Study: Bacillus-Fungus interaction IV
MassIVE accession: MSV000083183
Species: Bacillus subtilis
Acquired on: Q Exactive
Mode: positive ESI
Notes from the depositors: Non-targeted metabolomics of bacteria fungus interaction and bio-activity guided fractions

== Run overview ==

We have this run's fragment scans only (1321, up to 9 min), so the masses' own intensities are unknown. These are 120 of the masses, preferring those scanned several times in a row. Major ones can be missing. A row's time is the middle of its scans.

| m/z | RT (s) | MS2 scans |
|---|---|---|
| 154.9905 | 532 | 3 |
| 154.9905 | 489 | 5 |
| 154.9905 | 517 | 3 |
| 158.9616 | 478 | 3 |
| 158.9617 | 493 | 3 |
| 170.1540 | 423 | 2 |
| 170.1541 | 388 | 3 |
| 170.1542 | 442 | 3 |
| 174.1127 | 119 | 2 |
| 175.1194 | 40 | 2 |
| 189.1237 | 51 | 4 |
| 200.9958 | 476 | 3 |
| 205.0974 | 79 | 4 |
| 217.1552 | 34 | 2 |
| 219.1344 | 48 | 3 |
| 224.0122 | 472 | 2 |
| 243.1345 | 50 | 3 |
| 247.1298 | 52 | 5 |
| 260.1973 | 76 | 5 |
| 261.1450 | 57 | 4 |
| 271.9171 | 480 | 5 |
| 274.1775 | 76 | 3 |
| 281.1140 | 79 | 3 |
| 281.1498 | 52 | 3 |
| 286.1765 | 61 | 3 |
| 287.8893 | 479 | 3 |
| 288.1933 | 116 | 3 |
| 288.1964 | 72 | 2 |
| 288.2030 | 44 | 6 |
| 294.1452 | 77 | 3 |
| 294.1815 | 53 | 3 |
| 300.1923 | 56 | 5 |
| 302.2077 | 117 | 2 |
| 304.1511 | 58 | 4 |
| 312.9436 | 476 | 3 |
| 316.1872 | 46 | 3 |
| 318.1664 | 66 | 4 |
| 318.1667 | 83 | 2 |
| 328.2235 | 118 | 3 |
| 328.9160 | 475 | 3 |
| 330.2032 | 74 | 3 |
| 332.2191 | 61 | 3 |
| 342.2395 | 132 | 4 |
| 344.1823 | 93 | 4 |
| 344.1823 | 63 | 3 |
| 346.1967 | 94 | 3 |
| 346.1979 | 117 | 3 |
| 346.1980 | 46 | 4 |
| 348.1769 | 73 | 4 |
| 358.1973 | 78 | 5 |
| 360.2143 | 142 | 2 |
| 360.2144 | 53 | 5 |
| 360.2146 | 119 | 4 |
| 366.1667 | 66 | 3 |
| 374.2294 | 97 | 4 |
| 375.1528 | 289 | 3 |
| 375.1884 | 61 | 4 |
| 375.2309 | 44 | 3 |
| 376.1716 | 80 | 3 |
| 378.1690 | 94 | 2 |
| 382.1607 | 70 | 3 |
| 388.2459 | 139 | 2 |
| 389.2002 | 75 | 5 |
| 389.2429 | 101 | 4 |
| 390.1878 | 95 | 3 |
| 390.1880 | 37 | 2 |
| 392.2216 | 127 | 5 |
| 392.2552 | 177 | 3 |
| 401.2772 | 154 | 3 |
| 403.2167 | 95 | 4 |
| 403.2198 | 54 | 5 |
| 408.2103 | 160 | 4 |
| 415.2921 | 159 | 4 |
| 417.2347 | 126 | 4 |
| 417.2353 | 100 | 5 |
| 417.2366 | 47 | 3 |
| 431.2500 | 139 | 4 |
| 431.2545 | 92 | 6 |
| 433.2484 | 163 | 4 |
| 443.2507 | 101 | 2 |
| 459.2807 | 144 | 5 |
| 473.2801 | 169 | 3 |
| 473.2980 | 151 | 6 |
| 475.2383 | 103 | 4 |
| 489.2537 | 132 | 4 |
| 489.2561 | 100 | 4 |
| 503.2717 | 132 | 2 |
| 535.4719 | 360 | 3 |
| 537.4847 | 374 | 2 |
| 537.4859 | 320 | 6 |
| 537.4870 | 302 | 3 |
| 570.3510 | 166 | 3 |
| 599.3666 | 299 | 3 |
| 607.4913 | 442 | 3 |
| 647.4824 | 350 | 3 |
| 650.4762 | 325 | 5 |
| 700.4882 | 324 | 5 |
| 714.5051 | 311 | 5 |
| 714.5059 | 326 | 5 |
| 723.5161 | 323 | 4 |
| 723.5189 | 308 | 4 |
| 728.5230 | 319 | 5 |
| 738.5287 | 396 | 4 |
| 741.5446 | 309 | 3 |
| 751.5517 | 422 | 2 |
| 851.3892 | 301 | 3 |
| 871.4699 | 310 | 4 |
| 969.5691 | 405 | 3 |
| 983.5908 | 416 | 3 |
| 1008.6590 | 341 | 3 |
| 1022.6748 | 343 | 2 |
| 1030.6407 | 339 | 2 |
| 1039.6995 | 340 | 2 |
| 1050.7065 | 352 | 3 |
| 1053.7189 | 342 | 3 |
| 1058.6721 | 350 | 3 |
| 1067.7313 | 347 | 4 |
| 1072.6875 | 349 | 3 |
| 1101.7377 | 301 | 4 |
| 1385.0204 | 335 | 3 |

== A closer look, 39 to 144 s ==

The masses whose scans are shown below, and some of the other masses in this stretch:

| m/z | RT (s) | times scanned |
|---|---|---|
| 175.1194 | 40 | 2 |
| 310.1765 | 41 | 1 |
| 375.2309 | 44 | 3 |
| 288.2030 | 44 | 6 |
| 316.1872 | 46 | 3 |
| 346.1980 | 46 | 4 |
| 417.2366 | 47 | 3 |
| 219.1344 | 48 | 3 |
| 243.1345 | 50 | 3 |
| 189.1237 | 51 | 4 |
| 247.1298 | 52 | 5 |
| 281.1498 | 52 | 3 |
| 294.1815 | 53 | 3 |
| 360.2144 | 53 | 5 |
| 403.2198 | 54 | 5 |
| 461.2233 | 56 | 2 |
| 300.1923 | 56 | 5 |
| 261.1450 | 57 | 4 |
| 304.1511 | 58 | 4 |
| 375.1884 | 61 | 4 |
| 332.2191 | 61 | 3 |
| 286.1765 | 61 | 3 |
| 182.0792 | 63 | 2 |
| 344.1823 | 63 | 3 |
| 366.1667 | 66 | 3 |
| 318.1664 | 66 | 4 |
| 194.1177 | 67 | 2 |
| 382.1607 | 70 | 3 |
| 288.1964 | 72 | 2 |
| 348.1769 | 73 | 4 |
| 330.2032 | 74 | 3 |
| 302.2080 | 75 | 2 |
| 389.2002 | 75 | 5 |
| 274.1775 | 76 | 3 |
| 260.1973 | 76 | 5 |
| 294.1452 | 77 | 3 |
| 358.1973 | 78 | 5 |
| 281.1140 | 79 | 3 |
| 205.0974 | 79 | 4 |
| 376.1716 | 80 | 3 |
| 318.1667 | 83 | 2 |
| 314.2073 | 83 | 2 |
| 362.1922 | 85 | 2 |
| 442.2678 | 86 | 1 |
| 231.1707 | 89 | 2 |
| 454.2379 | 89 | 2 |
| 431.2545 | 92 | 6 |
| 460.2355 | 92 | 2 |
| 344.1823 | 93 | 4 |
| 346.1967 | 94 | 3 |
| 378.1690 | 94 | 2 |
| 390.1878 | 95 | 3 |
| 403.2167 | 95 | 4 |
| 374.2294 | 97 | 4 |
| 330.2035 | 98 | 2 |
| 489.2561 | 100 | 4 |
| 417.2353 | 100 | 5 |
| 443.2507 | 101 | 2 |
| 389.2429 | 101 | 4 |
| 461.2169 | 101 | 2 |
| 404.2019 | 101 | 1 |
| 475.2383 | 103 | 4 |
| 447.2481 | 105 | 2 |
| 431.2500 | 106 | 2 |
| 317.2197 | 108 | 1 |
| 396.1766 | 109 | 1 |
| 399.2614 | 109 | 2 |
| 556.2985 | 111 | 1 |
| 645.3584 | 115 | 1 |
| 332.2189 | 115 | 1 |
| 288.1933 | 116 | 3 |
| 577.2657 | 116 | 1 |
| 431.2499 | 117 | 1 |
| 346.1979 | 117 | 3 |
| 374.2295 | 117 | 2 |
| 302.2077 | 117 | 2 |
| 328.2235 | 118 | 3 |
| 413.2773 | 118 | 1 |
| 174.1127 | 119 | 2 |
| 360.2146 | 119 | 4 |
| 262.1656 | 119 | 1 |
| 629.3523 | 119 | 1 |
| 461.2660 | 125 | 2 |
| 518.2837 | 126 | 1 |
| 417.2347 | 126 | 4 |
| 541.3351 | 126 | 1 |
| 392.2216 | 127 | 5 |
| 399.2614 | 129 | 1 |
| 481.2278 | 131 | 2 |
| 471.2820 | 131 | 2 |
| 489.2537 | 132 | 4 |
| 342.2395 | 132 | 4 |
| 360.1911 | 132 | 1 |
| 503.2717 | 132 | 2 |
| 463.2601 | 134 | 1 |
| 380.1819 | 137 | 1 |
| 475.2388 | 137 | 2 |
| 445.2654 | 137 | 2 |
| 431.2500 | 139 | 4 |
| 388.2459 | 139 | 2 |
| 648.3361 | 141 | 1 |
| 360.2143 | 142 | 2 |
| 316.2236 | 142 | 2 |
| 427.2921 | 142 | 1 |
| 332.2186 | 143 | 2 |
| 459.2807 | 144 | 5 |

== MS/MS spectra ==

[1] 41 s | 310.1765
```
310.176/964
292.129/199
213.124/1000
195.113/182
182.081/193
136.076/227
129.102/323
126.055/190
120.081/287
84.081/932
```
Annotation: C15H24N3O4+; most likely C15H23N3O4 as [M+H]+. No structure assigned. Estimated probability 0.99.
Fragment ions: m/z 84.081 C5H10N+; m/z 120.081 C8H10N+ loss of C7H14N2O4; m/z 126.055 C6H8NO2+ loss of C9H16N2O2; m/z 129.102 C6H13N2O+ loss of C9H11NO3; m/z 136.076 C8H10NO+ loss of C7H14N2O3; m/z 182.081 C9H12NO3+ loss of C6H12N2O; m/z 195.113 C10H15N2O2+ loss of C5H9NO2; m/z 213.124 C10H17N2O3+ loss of C5H7NO; m/z 310.176 C15H24N3O4+ precursor
Ranked candidates for C15H23N3O4 [M+H]+: Pro-Pro-Pro, O=C(O)C1CCCN1C(=O)C1CCCN1C(=O)C1CCCN1 (48%); H-Lys-Tyr-OH, NCCCCC(N)C(=O)NC(Cc1ccc(O)cc1)C(=O)O (3%); something else (49%)

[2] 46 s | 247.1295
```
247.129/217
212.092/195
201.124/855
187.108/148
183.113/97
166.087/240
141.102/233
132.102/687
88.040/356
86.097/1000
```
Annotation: Composition C10H19N2O5+; not identified further. Estimated probability 1.00.
Fragment ions: m/z 86.097 C5H12N+ loss of C5H7NO5; m/z 88.040 C3H6NO2+ loss of C7H13NO3; m/z 132.102 C6H14NO2+ loss of C4H5NO3; m/z 141.102 C7H13N2O+ loss of C3H6O4; m/z 166.087 C9H12NO2+; m/z 183.113 C9H15N2O2+ loss of CH2O2 + H2O; m/z 187.108 C8H15N2O3+ loss of C2H4O2; m/z 201.124 C9H17N2O3+ loss of CH2O2; m/z 212.092 C10H14NO4+ loss of H2O + NH3; m/z 247.129 C10H19N2O5+ precursor

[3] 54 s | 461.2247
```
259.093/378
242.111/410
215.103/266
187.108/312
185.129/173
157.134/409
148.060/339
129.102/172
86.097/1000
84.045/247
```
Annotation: C19H33N4O9+; most likely C19H32N4O9 as [M+H]+. No structure assigned. Estimated probability 0.99. Likely class: Polypeptides.
Fragment ions: m/z 84.045 C4H6NO+; m/z 86.097 C5H12N+; m/z 129.102 C6H13N2O+; m/z 148.060 C5H10NO4+; m/z 157.134 C8H17N2O+; m/z 185.129 C9H17N2O2+; m/z 187.108 C8H15N2O3+; m/z 215.103 C9H15N2O4+; m/z 259.093 C10H15N2O6+

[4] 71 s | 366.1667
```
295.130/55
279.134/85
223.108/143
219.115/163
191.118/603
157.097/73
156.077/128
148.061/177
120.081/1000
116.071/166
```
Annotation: C17H24N3O6+; most likely C17H23N3O6 as [M+H]+. No structure assigned. Estimated probability 0.98.
Fragment ions: m/z 116.071 C5H10NO2+; m/z 120.081 C8H10N+; m/z 148.061 C5H10NO4+; m/z 156.077 C6H10N3O2+; m/z 157.097 C7H13N2O2+; m/z 191.118 C11H15N2O+ loss of C6H9NO5; m/z 223.108 C11H15N2O3+ loss of C6H9NO3; m/z 279.134 C14H19N2O4+ loss of C3H5NO2; m/z 295.130 C14H19N2O5+ loss of C3H5NO

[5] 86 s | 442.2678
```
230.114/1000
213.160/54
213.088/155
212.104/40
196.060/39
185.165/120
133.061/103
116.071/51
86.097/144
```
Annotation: C20H36N5O6+; most likely C20H35N5O6 as [M+H]+. No structure assigned. Estimated probability 0.97.
Fragment ions: m/z 86.097 C5H12N+; m/z 116.071 C5H10NO2+; m/z 133.061 C4H9N2O3+; m/z 185.165 C10H21N2O+; m/z 213.088 C9H13N2O4+; m/z 213.160 C11H21N2O2+; m/z 230.114 C9H16N3O4+
Ranked candidates for C20H35N5O6 [M+H]+: CCC(C)C(N)C(=O)NC(C(=O)N1CCCC1C(=O)NC(CC(N)=O)C(=O)O)C(C)C (in silico) (10%); CC(C)CC(N)C(=O)NC(C(=O)N1CCCC1C(=O)NC(CC(N)=O)C(=O)O)C(C)C (in silico) (7%); something else (83%)

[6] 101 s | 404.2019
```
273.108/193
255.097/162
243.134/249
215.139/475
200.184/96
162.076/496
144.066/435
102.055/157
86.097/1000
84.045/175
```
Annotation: C17H30N3O8+; most likely C17H29N3O8 as [M+H]+. No structure assigned. Estimated probability 0.98.
Fragment ions: m/z 84.045 C4H6NO+; m/z 86.097 C5H12N+; m/z 102.055 C4H8NO2+; m/z 144.066 C6H10NO3+; m/z 162.076 C6H12NO4+; m/z 215.139 C10H19N2O3+ loss of C7H11NO5; m/z 243.134 C11H19N2O4+ loss of C6H11NO4; m/z 255.097 C11H15N2O5+ loss of C6H15NO3; m/z 273.108 C11H17N2O6+ loss of C6H13NO2

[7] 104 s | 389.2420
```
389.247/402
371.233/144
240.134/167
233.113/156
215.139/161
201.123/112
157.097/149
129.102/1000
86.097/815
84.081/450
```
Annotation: C17H33N4O6+; most likely C17H32N4O6 as [M+H]+. No structure assigned. Estimated probability 0.97.
Fragment ions: m/z 84.081 C5H10N+; m/z 86.097 C5H12N+; m/z 129.102 C6H13N2O+; m/z 157.097 C7H13N2O2+; m/z 201.123 C9H17N2O3+ loss of C8H16N2O3; m/z 215.139 C10H19N2O3+ loss of C7H14N2O3; m/z 233.113 C9H17N2O5+ loss of C8H16N2O; m/z 240.134 C11H18N3O3+ loss of C6H15NO3

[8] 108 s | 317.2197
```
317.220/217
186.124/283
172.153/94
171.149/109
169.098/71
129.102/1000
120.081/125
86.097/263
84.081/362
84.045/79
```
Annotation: C14H29N4O4+; most likely C14H28N4O4 as [M+H]+. No structure assigned. Estimated probability 0.97.
Fragment ions: m/z 84.045 C4H6NO+; m/z 84.081 C5H10N+; m/z 86.097 C5H12N+; m/z 120.081 C8H10N+; m/z 129.102 C6H13N2O+ loss of C8H16N2O3; m/z 169.098 C8H13N2O2+ loss of C6H16N2O2; m/z 171.149 C9H19N2O+ loss of C5H10N2O3; m/z 186.124 C8H16N3O2+ loss of C6H13NO2; m/z 317.220 C14H29N4O4+ precursor
Ranked candidates for C14H28N4O4 [M+H]+: Gly-Lys-Leu, CC(C)CC(NC(=O)C(CCCCN)NC(=O)CN)C(=O)O (6%); Gly-Lys-Ile, CCC(C)C(NC(=O)C(CCCCN)NC(=O)CN)C(=O)O (4%); something else (90%)

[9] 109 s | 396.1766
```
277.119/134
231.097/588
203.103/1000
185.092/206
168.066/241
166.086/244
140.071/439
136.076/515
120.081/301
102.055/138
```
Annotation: C18H26N3O7+; most likely C18H25N3O7 as [M+H]+. No structure assigned. Estimated probability 1.00.
Fragment ions: m/z 102.055 C4H8NO2+; m/z 120.081 C8H10N+; m/z 136.076 C8H10NO+; m/z 140.071 C7H10NO2+; m/z 166.086 C9H12NO2+; m/z 168.066 C8H10NO3+; m/z 185.092 C8H13N2O3+; m/z 203.103 C8H15N2O4+ loss of C10H11NO3; m/z 231.097 C9H15N2O5+ loss of C9H11NO2; m/z 277.119 C14H17N2O4+ loss of C4H9NO3

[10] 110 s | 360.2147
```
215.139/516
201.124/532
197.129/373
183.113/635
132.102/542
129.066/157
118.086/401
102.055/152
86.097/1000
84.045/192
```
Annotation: [M+H]+ of C16H29N3O6; a weak lead is Glu-Leu-Val, CC(C)CC(NC(=O)C(N)CCC(=O)O)C(=O)NC(C(=O)O)C(C)C or something close to it. Estimated probability 0.51.
Fragment ions: m/z 84.045 C4H6NO+; m/z 86.097 C5H12N+; m/z 102.055 C4H8NO2+; m/z 118.086 C5H12NO2+; m/z 129.066 C5H9N2O2+; m/z 132.102 C6H14NO2+; m/z 183.113 C9H15N2O2+ loss of C7H15NO4; m/z 197.129 C10H17N2O2+ loss of C6H13NO4; m/z 201.124 C9H17N2O3+ loss of C7H13NO3; m/z 215.139 C10H19N2O3+ loss of C6H11NO3

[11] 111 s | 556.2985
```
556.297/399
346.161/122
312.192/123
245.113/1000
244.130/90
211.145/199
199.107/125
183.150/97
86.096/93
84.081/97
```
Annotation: C25H42N5O9+; most likely C25H41N5O9 as [M+H]+. No structure assigned. Estimated probability 0.93.
Fragment ions: m/z 84.081 C5H10N+; m/z 86.096 C5H12N+; m/z 183.150 C10H19N2O+; m/z 199.107 C9H15N2O3+; m/z 211.145 C11H19N2O2+; m/z 244.130 C10H18N3O4+; m/z 245.113 C10H17N2O5+; m/z 312.192 C15H26N3O4+; m/z 346.161 C14H24N3O7+; m/z 556.297 C25H42N5O9+ precursor

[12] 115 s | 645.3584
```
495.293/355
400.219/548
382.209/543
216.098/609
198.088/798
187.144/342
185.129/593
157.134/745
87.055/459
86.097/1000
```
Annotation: C27H49N8O10+; most likely C27H48N8O10 as [M+H]+. No structure assigned. Estimated probability 0.90.
Fragment ions: m/z 86.097 C5H12N+; m/z 87.055 C3H7N2O+; m/z 157.134 C8H17N2O+; m/z 185.129 C9H17N2O2+; m/z 187.144 C9H19N2O2+; m/z 198.088 C8H12N3O3+; m/z 216.098 C8H14N3O4+

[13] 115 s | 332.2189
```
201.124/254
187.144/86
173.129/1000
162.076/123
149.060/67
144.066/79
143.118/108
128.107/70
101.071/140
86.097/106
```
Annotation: C15H30N3O5+; most likely C15H29N3O5 as [M+H]+. No structure assigned. Estimated probability 0.98.
Fragment ions: m/z 86.097 C5H12N+; m/z 101.071 C4H9N2O+; m/z 128.107 C7H14NO+; m/z 143.118 C7H15N2O+ loss of C8H15NO4; m/z 144.066 C6H10NO3+ loss of C9H20N2O2; m/z 149.060 C9H9O2+; m/z 162.076 C6H12NO4+ loss of C9H18N2O; m/z 173.129 C8H17N2O2+ loss of C7H13NO3; m/z 187.144 C9H19N2O2+ loss of C6H11NO3; m/z 201.124 C9H17N2O3+ loss of C6H13NO2
Ranked candidates for C15H29N3O5 [M+H]+: Thr-Val-Ile, CCC(C)C(NC(=O)C(NC(=O)C(N)C(C)O)C(C)C)C(=O)O (13%); Thr-Val-Leu, CC(C)CC(NC(=O)C(NC(=O)C(N)C(C)O)C(C)C)C(=O)O (11%); something else (76%)

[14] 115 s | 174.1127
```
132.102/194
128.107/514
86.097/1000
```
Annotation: [M+H]+ of C8H15NO3; a weak lead is N-acetyl-l-leucine, CC(=O)NC(CC(C)C)C(=O)O or something close to it. Estimated probability 0.63.
Fragment ions: m/z 86.097 C5H12N+ loss of C3H4O3; m/z 128.107 C7H14NO+ loss of CH2O2; m/z 132.102 C6H14NO2+ loss of C2H2O

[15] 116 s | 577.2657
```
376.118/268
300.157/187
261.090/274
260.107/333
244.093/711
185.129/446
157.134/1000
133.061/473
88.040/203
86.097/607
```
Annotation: C23H41N6O9S+; most likely C23H40N6O9S as [M+H]+. No structure assigned. Estimated probability 0.98.
Fragment ions: m/z 86.097 C5H12N+; m/z 88.040 C3H6NO2+; m/z 133.061 C4H9N2O3+; m/z 157.134 C8H17N2O+; m/z 185.129 C9H17N2O2+; m/z 244.093 C9H14N3O5+; m/z 261.090 C10H17N2O4S+; m/z 376.118 C14H22N3O7S+

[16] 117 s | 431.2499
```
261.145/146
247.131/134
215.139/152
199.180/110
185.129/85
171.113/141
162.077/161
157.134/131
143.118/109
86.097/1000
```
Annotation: C19H35N4O7+; most likely C19H34N4O7 as [M+H]+. No structure assigned. A better scan would help confirm this. Estimated probability 0.87.
Fragment ions: m/z 86.097 C5H12N+; m/z 143.118 C7H15N2O+; m/z 157.134 C8H17N2O+; m/z 162.077 C6H12NO4+; m/z 171.113 C8H15N2O2+; m/z 185.129 C9H17N2O2+; m/z 199.180 C11H23N2O+; m/z 215.139 C10H19N2O3+; m/z 261.145 C11H21N2O5+ loss of C8H14N2O2

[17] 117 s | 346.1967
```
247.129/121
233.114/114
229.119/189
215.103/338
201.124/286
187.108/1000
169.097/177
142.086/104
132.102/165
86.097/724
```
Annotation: C15H28N3O6+; most likely C15H27N3O6 as [M+H]+. No structure assigned. Estimated probability 1.00.
Fragment ions: m/z 86.097 C5H12N+; m/z 132.102 C6H14NO2+; m/z 142.086 C7H12NO2+; m/z 169.097 C8H13N2O2+ loss of C7H15NO4; m/z 187.108 C8H15N2O3+ loss of C7H13NO3; m/z 201.124 C9H17N2O3+ loss of C6H11NO3; m/z 215.103 C9H15N2O4+ loss of C6H13NO2; m/z 229.119 C10H17N2O4+ loss of C5H11NO2; m/z 233.114 C9H17N2O5+ loss of C6H11NO; m/z 247.129 C10H19N2O5+ loss of C5H9NO
Ranked candidates for C15H27N3O6 [M+H]+: Val-Asp-Ile, CCC(C)C(NC(=O)C(CC(=O)O)NC(=O)C(N)C(C)C)C(=O)O (6%); Asp-Val-Ile, CCC(C)C(NC(=O)C(NC(=O)C(N)CC(=O)O)C(C)C)C(=O)O (4%); Leu-Asp-Val, CC(C)CC(N)C(=O)NC(CC(=O)O)C(=O)NC(C(=O)O)C(C)C (4%); Val-Asp-Leu, CC(C)CC(NC(=O)C(CC(=O)O)NC(=O)C(N)C(C)C)C(=O)O (3%); Asp-Val-Leu, CC(C)CC(NC(=O)C(NC(=O)C(N)CC(=O)O)C(C)C)C(=O)O (3%); something else (80%)

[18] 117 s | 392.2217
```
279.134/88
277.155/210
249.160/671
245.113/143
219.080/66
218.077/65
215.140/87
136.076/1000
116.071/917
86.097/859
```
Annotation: Candidate ion formulas, none certain: C17H34N3O5S+ 0.36. Low-mass fragments fit 136.076 C8H10NO+, 116.071 C5H10NO2+, 86.097 C5H12N+.

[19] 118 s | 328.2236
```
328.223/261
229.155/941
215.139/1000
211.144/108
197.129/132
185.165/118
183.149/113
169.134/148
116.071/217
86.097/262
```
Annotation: C16H30N3O4+; most likely C16H29N3O4 as [M+H]+. No structure assigned. Estimated probability 0.98.
Fragment ions: m/z 86.097 C5H12N+; m/z 116.071 C5H10NO2+; m/z 169.134 C9H17N2O+ loss of C7H13NO3; m/z 183.149 C10H19N2O+ loss of C6H11NO3; m/z 185.165 C10H21N2O+ loss of C6H9NO3; m/z 197.129 C10H17N2O2+ loss of C6H13NO2; m/z 211.144 C11H19N2O2+ loss of C5H11NO2; m/z 215.139 C10H19N2O3+ loss of C6H11NO; m/z 229.155 C11H21N2O3+ loss of C5H9NO; m/z 328.223 C16H30N3O4+ precursor
Ranked candidates for C16H29N3O4 [M+H]+: CCC(C)C(NC(=O)C1CCCN1C(=O)C(N)C(C)C)C(=O)O (24%); Diprotin B, CC(C)CC(NC(=O)C1CCCN1C(=O)C(N)C(C)C)C(=O)O (17%); Ile-Pro-Val, CCC(C)C(N)C(=O)N1CCCC1C(=O)NC(C(=O)O)C(C)C (7%); something else (52%)

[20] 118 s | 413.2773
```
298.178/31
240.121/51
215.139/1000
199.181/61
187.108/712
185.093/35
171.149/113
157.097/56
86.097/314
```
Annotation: C20H37N4O5+; most likely C20H36N4O5 as [M+H]+. No structure assigned. Estimated probability 0.97.
Fragment ions: m/z 86.097 C5H12N+; m/z 157.097 C7H13N2O2+; m/z 171.149 C9H19N2O+; m/z 187.108 C8H15N2O3+; m/z 199.181 C11H23N2O+; m/z 215.139 C10H19N2O3+ loss of C10H18N2O2

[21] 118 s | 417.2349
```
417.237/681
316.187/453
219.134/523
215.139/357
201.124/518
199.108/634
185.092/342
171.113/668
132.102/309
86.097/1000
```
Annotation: C18H33N4O7+; most likely C18H32N4O7 as [M+H]+. No structure assigned. A better scan would help confirm this. Estimated probability 0.91.
Fragment ions: m/z 86.097 C5H12N+; m/z 132.102 C6H14NO2+; m/z 171.113 C8H15N2O2+; m/z 185.092 C8H13N2O3+; m/z 199.108 C9H15N2O3+; m/z 201.124 C9H17N2O3+; m/z 215.139 C10H19N2O3+; m/z 219.134 C9H19N2O4+ loss of C9H14N2O3; m/z 316.187 C14H26N3O5+ loss of C4H7NO2; m/z 417.237 C18H33N4O7+ precursor
Ranked candidates for C18H32N4O7 [M+H]+: CC(C)CC(NC(=O)C(CO)NC(=O)C1CCCN1C(=O)C(N)C(C)O)C(=O)O (in silico) (6%); CCC(C)C(NC(=O)C(CO)NC(=O)C1CCCN1C(=O)C(N)C(C)O)C(=O)O (in silico) (6%); something else (88%)

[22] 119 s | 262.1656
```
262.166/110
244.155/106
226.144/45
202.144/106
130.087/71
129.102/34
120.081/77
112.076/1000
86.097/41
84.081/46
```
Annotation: C12H24NO5+; most likely C12H23NO5 as [M+H]+. No structure assigned. Estimated probability 0.92.
Fragment ions: m/z 84.081 C5H10N+ loss of C7H14O5; m/z 86.097 C5H12N+ loss of C7H12O5; m/z 112.076 C6H10NO+ loss of C6H14O4; m/z 120.081 C8H10N+; m/z 130.087 C6H12NO2+ loss of C6H12O3; m/z 202.144 C10H20NO3+ loss of C2H4O2; m/z 226.144 C12H20NO3+ loss of 2 H2O; m/z 244.155 C12H22NO4+ loss of H2O; m/z 262.166 C12H24NO5+ precursor

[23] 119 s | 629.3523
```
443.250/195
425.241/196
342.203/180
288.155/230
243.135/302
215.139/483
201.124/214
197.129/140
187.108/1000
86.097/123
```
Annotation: C28H49N6O10+; most likely C28H48N6O10 as [M+H]+. No structure assigned. Estimated probability 0.97.
Fragment ions: m/z 86.097 C5H12N+; m/z 187.108 C8H15N2O3+; m/z 197.129 C10H17N2O2+; m/z 201.124 C9H17N2O3+; m/z 215.139 C10H19N2O3+; m/z 288.155 C12H22N3O5+; m/z 342.203 C16H28N3O5+; m/z 425.241 C20H33N4O6+; m/z 443.250 C20H35N4O7+ loss of C8H14N2O3

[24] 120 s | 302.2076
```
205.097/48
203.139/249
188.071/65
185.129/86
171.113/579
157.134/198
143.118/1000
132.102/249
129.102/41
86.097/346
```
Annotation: C14H28N3O4+; most likely C14H27N3O4 as [M+H]+. No structure assigned. Estimated probability 1.00.
Fragment ions: m/z 86.097 C5H12N+; m/z 129.102 C6H13N2O+ loss of C8H15NO3; m/z 132.102 C6H14NO2+ loss of C8H14N2O2; m/z 143.118 C7H15N2O+ loss of C7H13NO3; m/z 157.134 C8H17N2O+ loss of C6H11NO3; m/z 171.113 C8H15N2O2+ loss of C6H13NO2; m/z 185.129 C9H17N2O2+ loss of C5H11NO2; m/z 203.139 C9H19N2O3+ loss of C5H9NO
Ranked candidates for C14H27N3O4 [M+H]+: Ala-Val-Leu, CC(C)CC(NC(=O)C(NC(=O)C(C)N)C(C)C)C(=O)O (9%); Ala-Val-Ile, CCC(C)C(NC(=O)C(NC(=O)C(C)N)C(C)C)C(=O)O (6%); something else (85%)

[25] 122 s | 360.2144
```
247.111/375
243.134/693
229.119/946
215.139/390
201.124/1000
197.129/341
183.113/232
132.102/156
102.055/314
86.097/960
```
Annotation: [M+H]+ of C16H29N3O6; a weak lead is Leu-Glu-Val, CC(C)CC(N)C(=O)NC(CCC(=O)O)C(=O)NC(C(=O)O)C(C)C or something close to it. Estimated probability 0.50.
Fragment ions: m/z 86.097 C5H12N+; m/z 102.055 C4H8NO2+; m/z 132.102 C6H14NO2+; m/z 183.113 C9H15N2O2+ loss of C7H15NO4; m/z 197.129 C10H17N2O2+ loss of C6H13NO4; m/z 201.124 C9H17N2O3+ loss of C7H13NO3; m/z 215.139 C10H19N2O3+ loss of C6H11NO3; m/z 229.119 C10H17N2O4+ loss of C6H13NO2; m/z 243.134 C11H19N2O4+ loss of C5H11NO2

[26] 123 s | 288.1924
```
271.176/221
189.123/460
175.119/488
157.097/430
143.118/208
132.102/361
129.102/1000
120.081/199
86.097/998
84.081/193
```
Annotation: C13H26N3O4+; most likely C13H25N3O4 as [M+H]+. No structure assigned. Estimated probability 0.93.
Fragment ions: m/z 84.081 C5H10N+; m/z 86.097 C5H12N+; m/z 120.081 C8H10N+; m/z 129.102 C6H13N2O+ loss of C7H13NO3; m/z 132.102 C6H14NO2+ loss of C7H12N2O2; m/z 143.118 C7H15N2O+ loss of C6H11NO3; m/z 157.097 C7H13N2O2+ loss of C6H13NO2; m/z 189.123 C8H17N2O3+ loss of C5H9NO
Ranked candidates for C13H25N3O4 [M+H]+: Val-Gly-Leu, CC(C)CC(NC(=O)CNC(=O)C(N)C(C)C)C(=O)O (22%); Val-Gly-Ile, CCC(C)C(NC(=O)CNC(=O)C(N)C(C)C)C(=O)O (16%); something else (62%)

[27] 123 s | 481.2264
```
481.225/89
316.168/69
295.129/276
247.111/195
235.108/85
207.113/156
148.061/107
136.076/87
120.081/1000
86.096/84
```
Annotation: Low-mass fragments fit 136.076 C8H10NO+, 120.081 C8H10N+, 86.096 C5H12N+.

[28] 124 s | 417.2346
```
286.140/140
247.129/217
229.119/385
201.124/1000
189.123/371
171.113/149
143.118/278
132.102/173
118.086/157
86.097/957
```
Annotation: C18H33N4O7+; most likely C18H32N4O7 as [M+H]+. No structure assigned. Estimated probability 0.98.
Fragment ions: m/z 86.097 C5H12N+; m/z 118.086 C5H12NO2+; m/z 132.102 C6H14NO2+; m/z 143.118 C7H15N2O+; m/z 171.113 C8H15N2O2+; m/z 189.123 C8H17N2O3+; m/z 201.124 C9H17N2O3+; m/z 229.119 C10H17N2O4+ loss of C8H16N2O3; m/z 247.129 C10H19N2O5+ loss of C8H14N2O2; m/z 286.140 C12H20N3O5+ loss of C6H13NO2

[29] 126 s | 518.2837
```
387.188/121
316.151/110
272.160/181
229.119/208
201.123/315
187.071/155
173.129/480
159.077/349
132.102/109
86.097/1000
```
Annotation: C22H40N5O9+; most likely C22H39N5O9 as [M+H]+. No structure assigned. Estimated probability 0.96.
Fragment ions: m/z 86.097 C5H12N+; m/z 132.102 C6H14NO2+; m/z 159.077 C6H11N2O3+; m/z 173.129 C8H17N2O2+; m/z 187.071 C7H11N2O4+; m/z 201.123 C9H17N2O3+; m/z 229.119 C10H17N2O4+; m/z 272.160 C12H22N3O4+; m/z 316.151 C13H22N3O6+; m/z 387.188 C16H27N4O7+ loss of C6H13NO2

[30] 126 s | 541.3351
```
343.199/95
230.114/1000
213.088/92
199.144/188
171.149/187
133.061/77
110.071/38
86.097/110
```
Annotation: C25H45N6O7+; most likely C25H44N6O7 as [M+H]+. No structure assigned. Estimated probability 0.99.
Fragment ions: m/z 86.097 C5H12N+; m/z 133.061 C4H9N2O3+; m/z 171.149 C9H19N2O+; m/z 199.144 C10H19N2O2+; m/z 213.088 C9H13N2O4+; m/z 230.114 C9H16N3O4+; m/z 343.199 C15H27N4O5+ loss of C10H18N2O2

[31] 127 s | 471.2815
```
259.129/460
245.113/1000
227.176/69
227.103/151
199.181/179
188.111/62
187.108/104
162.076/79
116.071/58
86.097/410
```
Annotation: C22H39N4O7+; most likely C22H38N4O7 as [M+H]+. No structure assigned. Estimated probability 0.98.
Fragment ions: m/z 86.097 C5H12N+; m/z 116.071 C5H10NO2+; m/z 162.076 C6H12NO4+; m/z 187.108 C8H15N2O3+; m/z 199.181 C11H23N2O+; m/z 227.103 C10H15N2O4+; m/z 227.176 C12H23N2O2+; m/z 245.113 C10H17N2O5+; m/z 259.129 C11H19N2O5+

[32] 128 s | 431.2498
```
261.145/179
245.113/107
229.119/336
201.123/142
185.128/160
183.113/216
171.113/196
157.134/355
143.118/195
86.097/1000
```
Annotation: C19H35N4O7+; most likely C19H34N4O7 as [M+H]+. No structure assigned. Estimated probability 0.91.
Fragment ions: m/z 86.097 C5H12N+; m/z 143.118 C7H15N2O+; m/z 157.134 C8H17N2O+; m/z 171.113 C8H15N2O2+; m/z 183.113 C9H15N2O2+; m/z 185.128 C9H17N2O2+; m/z 201.123 C9H17N2O3+; m/z 229.119 C10H17N2O4+; m/z 245.113 C10H17N2O5+ loss of C9H18N2O2; m/z 261.145 C11H21N2O5+ loss of C8H14N2O2

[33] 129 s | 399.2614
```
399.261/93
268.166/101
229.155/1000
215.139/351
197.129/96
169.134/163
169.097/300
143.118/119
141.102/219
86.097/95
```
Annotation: C19H35N4O5+; most likely C19H34N4O5 as [M+H]+. No structure assigned. Estimated probability 0.95.
Fragment ions: m/z 86.097 C5H12N+; m/z 141.102 C7H13N2O+; m/z 143.118 C7H15N2O+; m/z 169.097 C8H13N2O2+; m/z 169.134 C9H17N2O+; m/z 197.129 C10H17N2O2+; m/z 215.139 C10H19N2O3+ loss of C9H16N2O2; m/z 229.155 C11H21N2O3+ loss of C8H14N2O2; m/z 268.166 C13H22N3O3+ loss of C6H13NO2; m/z 399.261 C19H35N4O5+ precursor

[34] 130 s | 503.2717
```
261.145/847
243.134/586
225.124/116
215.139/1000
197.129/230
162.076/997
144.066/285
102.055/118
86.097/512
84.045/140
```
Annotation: C22H39N4O9+; most likely C22H38N4O9 as [M+H]+. No structure assigned. Estimated probability 0.98.
Fragment ions: m/z 84.045 C4H6NO+; m/z 86.097 C5H12N+; m/z 102.055 C4H8NO2+; m/z 144.066 C6H10NO3+; m/z 162.076 C6H12NO4+; m/z 197.129 C10H17N2O2+; m/z 215.139 C10H19N2O3+; m/z 225.124 C11H17N2O3+; m/z 243.134 C11H19N2O4+; m/z 261.145 C11H21N2O5+

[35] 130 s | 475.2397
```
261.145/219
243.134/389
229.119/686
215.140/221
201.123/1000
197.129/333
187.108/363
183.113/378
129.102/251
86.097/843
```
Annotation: C20H35N4O9+; most likely C20H34N4O9 as [M+H]+. No structure assigned. Estimated probability 0.97.
Fragment ions: m/z 86.097 C5H12N+; m/z 129.102 C6H13N2O+; m/z 183.113 C9H15N2O2+; m/z 187.108 C8H15N2O3+; m/z 197.129 C10H17N2O2+; m/z 201.123 C9H17N2O3+; m/z 215.140 C10H19N2O3+; m/z 229.119 C10H17N2O4+; m/z 243.134 C11H19N2O4+; m/z 261.145 C11H21N2O5+

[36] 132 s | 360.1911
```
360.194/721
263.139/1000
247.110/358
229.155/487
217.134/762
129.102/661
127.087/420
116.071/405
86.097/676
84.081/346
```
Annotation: C19H26N3O4+; most likely C19H25N3O4 as [M+H]+. No structure assigned. Estimated probability 0.91. Likely class: Polypeptides.
Fragment ions: m/z 84.081 C5H10N+; m/z 86.097 C5H12N+; m/z 116.071 C5H10NO2+; m/z 127.087 C6H11N2O+; m/z 129.102 C6H13N2O+; m/z 217.134 C13H17N2O+ loss of C6H9NO3; m/z 229.155 C11H21N2O3+ loss of C8H5NO; m/z 247.110 C16H13N3+•; m/z 263.139 C14H19N2O3+ loss of C5H7NO; m/z 360.194 C19H26N3O4+ precursor
Ranked candidates for C19H25N3O4 [M+H]+: Pro-Phe-Pro, O=C(NC(Cc1ccccc1)C(=O)N1CCCC1C(=O)O)C1CCCN1 (45%); something else (55%)

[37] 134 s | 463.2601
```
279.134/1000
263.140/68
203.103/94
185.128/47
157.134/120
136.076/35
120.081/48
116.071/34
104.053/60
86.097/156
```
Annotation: Best formula C28H34N2O4 as [M+H]+; not identified further.
Fragment ions: m/z 86.097 C5H12N+; m/z 120.081 C8H10N+; m/z 157.134 C8H17N2O+; m/z 185.128 C9H17N2O2+; m/z 203.103 C8H15N2O4+; m/z 263.140 C14H19N2O3+; m/z 279.134 C14H19N2O4+ loss of C14H16

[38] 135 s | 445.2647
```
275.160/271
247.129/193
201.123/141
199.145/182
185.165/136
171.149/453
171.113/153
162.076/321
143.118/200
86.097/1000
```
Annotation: C20H37N4O7+; most likely C20H36N4O7 as [M+H]+. No structure assigned. Estimated probability 0.97.
Fragment ions: m/z 86.097 C5H12N+; m/z 143.118 C7H15N2O+; m/z 162.076 C6H12NO4+; m/z 171.113 C8H15N2O2+; m/z 171.149 C9H19N2O+; m/z 185.165 C10H21N2O+; m/z 199.145 C10H19N2O2+; m/z 201.123 C9H17N2O3+; m/z 247.129 C10H19N2O5+ loss of C10H18N2O2; m/z 275.160 C12H23N2O5+ loss of C8H14N2O2

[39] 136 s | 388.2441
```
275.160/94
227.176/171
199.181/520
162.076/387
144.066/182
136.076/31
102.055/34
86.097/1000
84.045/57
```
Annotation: C18H34N3O6+; most likely C18H33N3O6 as [M+H]+. No structure assigned. Estimated probability 1.00.
Fragment ions: m/z 84.045 C4H6NO+; m/z 86.097 C5H12N+; m/z 144.066 C6H10NO3+; m/z 162.076 C6H12NO4+; m/z 199.181 C11H23N2O+ loss of C7H11NO5; m/z 227.176 C12H23N2O2+ loss of C6H11NO4; m/z 275.160 C12H23N2O5+ loss of C6H11NO

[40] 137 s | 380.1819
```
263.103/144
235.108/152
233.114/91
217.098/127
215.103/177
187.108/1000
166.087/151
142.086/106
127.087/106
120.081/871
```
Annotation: Composition C18H26N3O6+; not identified further. Estimated probability 1.00.
Fragment ions: m/z 120.081 C8H10N+; m/z 127.087 C6H11N2O+; m/z 142.086 C7H12NO2+; m/z 166.087 C9H12NO2+; m/z 187.108 C8H15N2O3+ loss of C10H11NO3; m/z 215.103 C9H15N2O4+ loss of C9H11NO2; m/z 217.098 C12H13N2O2+ loss of C6H13NO4; m/z 233.114 C9H17N2O5+ loss of C9H9NO; m/z 235.108 C12H15N2O3+ loss of C6H11NO3; m/z 263.103 C13H15N2O4+ loss of C5H11NO2

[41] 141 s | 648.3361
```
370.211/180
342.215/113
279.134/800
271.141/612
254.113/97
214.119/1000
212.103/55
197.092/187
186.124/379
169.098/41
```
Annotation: C30H46N7O9+; most likely C30H45N7O9 as [M+H]+. No structure assigned. Estimated probability 0.98.
Fragment ions: m/z 169.098 C8H13N2O2+; m/z 186.124 C8H16N3O2+; m/z 197.092 C9H13N2O3+; m/z 212.103 C9H14N3O3+; m/z 214.119 C9H16N3O3+; m/z 271.141 C11H19N4O4+; m/z 279.134 C14H19N2O4+; m/z 342.215 C15H28N5O4+
Ranked candidates for C30H45N7O9 [M+H]+: CC(C)C(NC(=O)C(N)CC(N)=O)C(=O)NCC(=O)NC(C(=O)N1CCCC1C(=O)NC(Cc1ccc(O)cc1)C(=O)O)C(C)C (in silico) (22%); something else (78%)

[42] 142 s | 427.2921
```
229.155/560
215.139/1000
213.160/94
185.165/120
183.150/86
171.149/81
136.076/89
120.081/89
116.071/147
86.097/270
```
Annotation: C21H39N4O5+; most likely C21H38N4O5 as [M+H]+. No structure assigned. Estimated probability 0.90.
Fragment ions: m/z 86.097 C5H12N+; m/z 116.071 C5H10NO2+; m/z 120.081 C8H10N+; m/z 136.076 C8H10NO+; m/z 171.149 C9H19N2O+; m/z 183.150 C10H19N2O+; m/z 185.165 C10H21N2O+; m/z 213.160 C11H21N2O2+; m/z 215.139 C10H19N2O3+; m/z 229.155 C11H21N2O3+ loss of C10H18N2O2
Ranked candidates for C21H38N4O5 [M+H]+: CCC(C)C(NC(=O)C(N)C(C)C)C(=O)N1CCCC1C(=O)NC(C(=O)O)C(C)C (in silico) (6%); CC(C)CC(NC(=O)C(N)C(C)C)C(=O)N1CCCC1C(=O)NC(C(=O)O)C(C)C (6%); something else (88%)

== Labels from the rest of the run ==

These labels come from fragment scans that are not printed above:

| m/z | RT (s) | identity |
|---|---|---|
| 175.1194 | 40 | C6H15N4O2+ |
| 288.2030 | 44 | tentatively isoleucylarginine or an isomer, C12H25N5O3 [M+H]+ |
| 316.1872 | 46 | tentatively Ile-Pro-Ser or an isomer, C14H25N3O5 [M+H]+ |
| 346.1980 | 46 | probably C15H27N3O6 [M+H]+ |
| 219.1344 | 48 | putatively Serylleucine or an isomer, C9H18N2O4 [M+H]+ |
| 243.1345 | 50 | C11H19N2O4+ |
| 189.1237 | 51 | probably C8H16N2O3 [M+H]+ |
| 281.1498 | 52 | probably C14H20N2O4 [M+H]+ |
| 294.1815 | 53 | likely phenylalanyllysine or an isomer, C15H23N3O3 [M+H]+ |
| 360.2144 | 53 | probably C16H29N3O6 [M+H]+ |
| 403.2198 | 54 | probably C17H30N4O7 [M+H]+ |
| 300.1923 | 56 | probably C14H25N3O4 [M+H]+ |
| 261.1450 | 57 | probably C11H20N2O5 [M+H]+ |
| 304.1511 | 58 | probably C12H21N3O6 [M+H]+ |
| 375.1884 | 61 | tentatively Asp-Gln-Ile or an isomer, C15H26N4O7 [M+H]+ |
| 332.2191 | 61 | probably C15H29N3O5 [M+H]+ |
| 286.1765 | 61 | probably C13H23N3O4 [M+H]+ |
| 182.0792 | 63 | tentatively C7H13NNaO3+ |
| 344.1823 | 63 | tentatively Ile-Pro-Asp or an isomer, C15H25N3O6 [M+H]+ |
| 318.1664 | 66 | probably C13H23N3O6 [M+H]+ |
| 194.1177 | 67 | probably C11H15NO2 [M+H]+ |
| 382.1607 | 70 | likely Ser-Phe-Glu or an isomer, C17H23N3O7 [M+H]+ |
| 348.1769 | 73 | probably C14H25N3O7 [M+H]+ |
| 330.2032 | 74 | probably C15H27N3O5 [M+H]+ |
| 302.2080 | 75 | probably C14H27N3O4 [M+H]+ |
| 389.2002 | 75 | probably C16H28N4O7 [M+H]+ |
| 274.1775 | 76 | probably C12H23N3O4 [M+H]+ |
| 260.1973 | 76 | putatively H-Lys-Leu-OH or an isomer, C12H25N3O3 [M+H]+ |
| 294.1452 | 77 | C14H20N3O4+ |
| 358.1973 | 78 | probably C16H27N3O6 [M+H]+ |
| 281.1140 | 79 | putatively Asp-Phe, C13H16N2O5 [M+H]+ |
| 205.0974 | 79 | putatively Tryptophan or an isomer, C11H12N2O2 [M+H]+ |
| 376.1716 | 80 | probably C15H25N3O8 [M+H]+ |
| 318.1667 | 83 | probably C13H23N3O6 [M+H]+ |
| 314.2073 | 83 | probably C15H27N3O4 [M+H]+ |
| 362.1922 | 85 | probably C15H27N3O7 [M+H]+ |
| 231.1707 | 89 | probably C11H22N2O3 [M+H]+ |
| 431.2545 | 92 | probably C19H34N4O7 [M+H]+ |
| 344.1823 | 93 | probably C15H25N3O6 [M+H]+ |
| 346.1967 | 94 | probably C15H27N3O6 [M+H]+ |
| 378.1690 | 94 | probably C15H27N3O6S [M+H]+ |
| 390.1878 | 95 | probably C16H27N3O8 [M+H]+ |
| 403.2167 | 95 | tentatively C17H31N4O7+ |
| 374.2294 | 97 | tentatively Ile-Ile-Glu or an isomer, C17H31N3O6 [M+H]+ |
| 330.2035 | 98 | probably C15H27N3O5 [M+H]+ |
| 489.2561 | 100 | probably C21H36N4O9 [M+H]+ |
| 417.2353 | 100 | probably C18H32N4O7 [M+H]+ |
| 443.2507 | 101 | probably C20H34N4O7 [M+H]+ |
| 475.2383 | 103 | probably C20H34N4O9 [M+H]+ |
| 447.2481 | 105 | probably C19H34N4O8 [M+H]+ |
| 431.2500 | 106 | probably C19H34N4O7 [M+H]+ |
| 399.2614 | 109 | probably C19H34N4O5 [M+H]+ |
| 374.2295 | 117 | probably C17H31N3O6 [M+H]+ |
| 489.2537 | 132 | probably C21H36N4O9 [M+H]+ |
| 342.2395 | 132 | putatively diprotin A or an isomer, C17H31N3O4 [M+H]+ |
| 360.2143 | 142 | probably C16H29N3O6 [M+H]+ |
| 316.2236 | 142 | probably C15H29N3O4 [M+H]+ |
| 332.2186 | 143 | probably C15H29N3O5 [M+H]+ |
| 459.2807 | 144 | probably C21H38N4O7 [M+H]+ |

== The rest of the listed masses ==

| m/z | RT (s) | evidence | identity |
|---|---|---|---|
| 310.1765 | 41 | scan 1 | probably C15H23N3O4 [M+H]+ |
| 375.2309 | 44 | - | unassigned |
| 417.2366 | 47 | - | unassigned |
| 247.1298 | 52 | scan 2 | C10H19N2O5+ |
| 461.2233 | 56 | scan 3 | probably C19H32N4O9 [M+H]+ |
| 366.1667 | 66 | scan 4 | probably C17H23N3O6 [M+H]+ |
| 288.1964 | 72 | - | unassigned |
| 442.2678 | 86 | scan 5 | probably C20H35N5O6 [M+H]+ |
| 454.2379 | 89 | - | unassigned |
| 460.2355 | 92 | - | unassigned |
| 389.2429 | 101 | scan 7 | probably C17H32N4O6 [M+H]+ |
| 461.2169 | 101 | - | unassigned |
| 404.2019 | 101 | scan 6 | probably C17H29N3O8 [M+H]+ |
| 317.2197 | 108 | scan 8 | probably C14H28N4O4 [M+H]+ |
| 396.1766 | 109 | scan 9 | probably C18H25N3O7 [M+H]+ |
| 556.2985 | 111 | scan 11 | probably C25H41N5O9 [M+H]+ |
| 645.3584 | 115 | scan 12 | probably C27H48N8O10 [M+H]+ |
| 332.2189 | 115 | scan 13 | probably C15H29N3O5 [M+H]+ |
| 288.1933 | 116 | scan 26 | probably C13H25N3O4 [M+H]+ |
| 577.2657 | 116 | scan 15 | probably C23H40N6O9S [M+H]+ |
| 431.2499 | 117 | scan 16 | probably C19H34N4O7 [M+H]+ |
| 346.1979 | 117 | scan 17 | probably C15H27N3O6 [M+H]+ |
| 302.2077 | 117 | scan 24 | probably C14H27N3O4 [M+H]+ |
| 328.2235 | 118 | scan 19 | probably C16H29N3O4 [M+H]+ |
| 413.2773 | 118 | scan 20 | probably C20H36N4O5 [M+H]+ |
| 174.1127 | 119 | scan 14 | tentatively N-acetyl-l-leucine or an isomer, C8H15NO3 [M+H]+ |
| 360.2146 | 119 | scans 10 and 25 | tentatively Glu-Leu-Val or an isomer, C16H29N3O6 [M+H]+ |
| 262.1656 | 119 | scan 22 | probably C12H23NO5 [M+H]+ |
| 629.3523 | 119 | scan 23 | probably C28H48N6O10 [M+H]+ |
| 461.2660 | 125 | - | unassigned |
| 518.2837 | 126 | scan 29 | probably C22H39N5O9 [M+H]+ |
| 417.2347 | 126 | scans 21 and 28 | probably C18H32N4O7 [M+H]+ |
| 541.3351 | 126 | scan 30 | probably C25H44N6O7 [M+H]+ |
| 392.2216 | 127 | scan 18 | unassigned |
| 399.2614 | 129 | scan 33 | probably C19H34N4O5 [M+H]+ |
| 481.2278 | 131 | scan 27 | unassigned |
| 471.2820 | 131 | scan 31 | probably C22H38N4O7 [M+H]+ |
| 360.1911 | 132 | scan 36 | probably C19H25N3O4 [M+H]+ |
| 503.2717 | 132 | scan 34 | probably C22H38N4O9 [M+H]+ |
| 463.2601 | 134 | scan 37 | probably C28H34N2O4 [M+H]+ |
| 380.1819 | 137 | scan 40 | C18H26N3O6+ |
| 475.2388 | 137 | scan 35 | probably C20H34N4O9 [M+H]+ |
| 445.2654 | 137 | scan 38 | probably C20H36N4O7 [M+H]+ |
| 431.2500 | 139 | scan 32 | probably C19H34N4O7 [M+H]+ |
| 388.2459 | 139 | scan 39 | probably C18H33N3O6 [M+H]+ |
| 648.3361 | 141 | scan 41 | probably C30H45N7O9 [M+H]+ |
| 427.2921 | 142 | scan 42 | probably C21H38N4O5 [M+H]+ |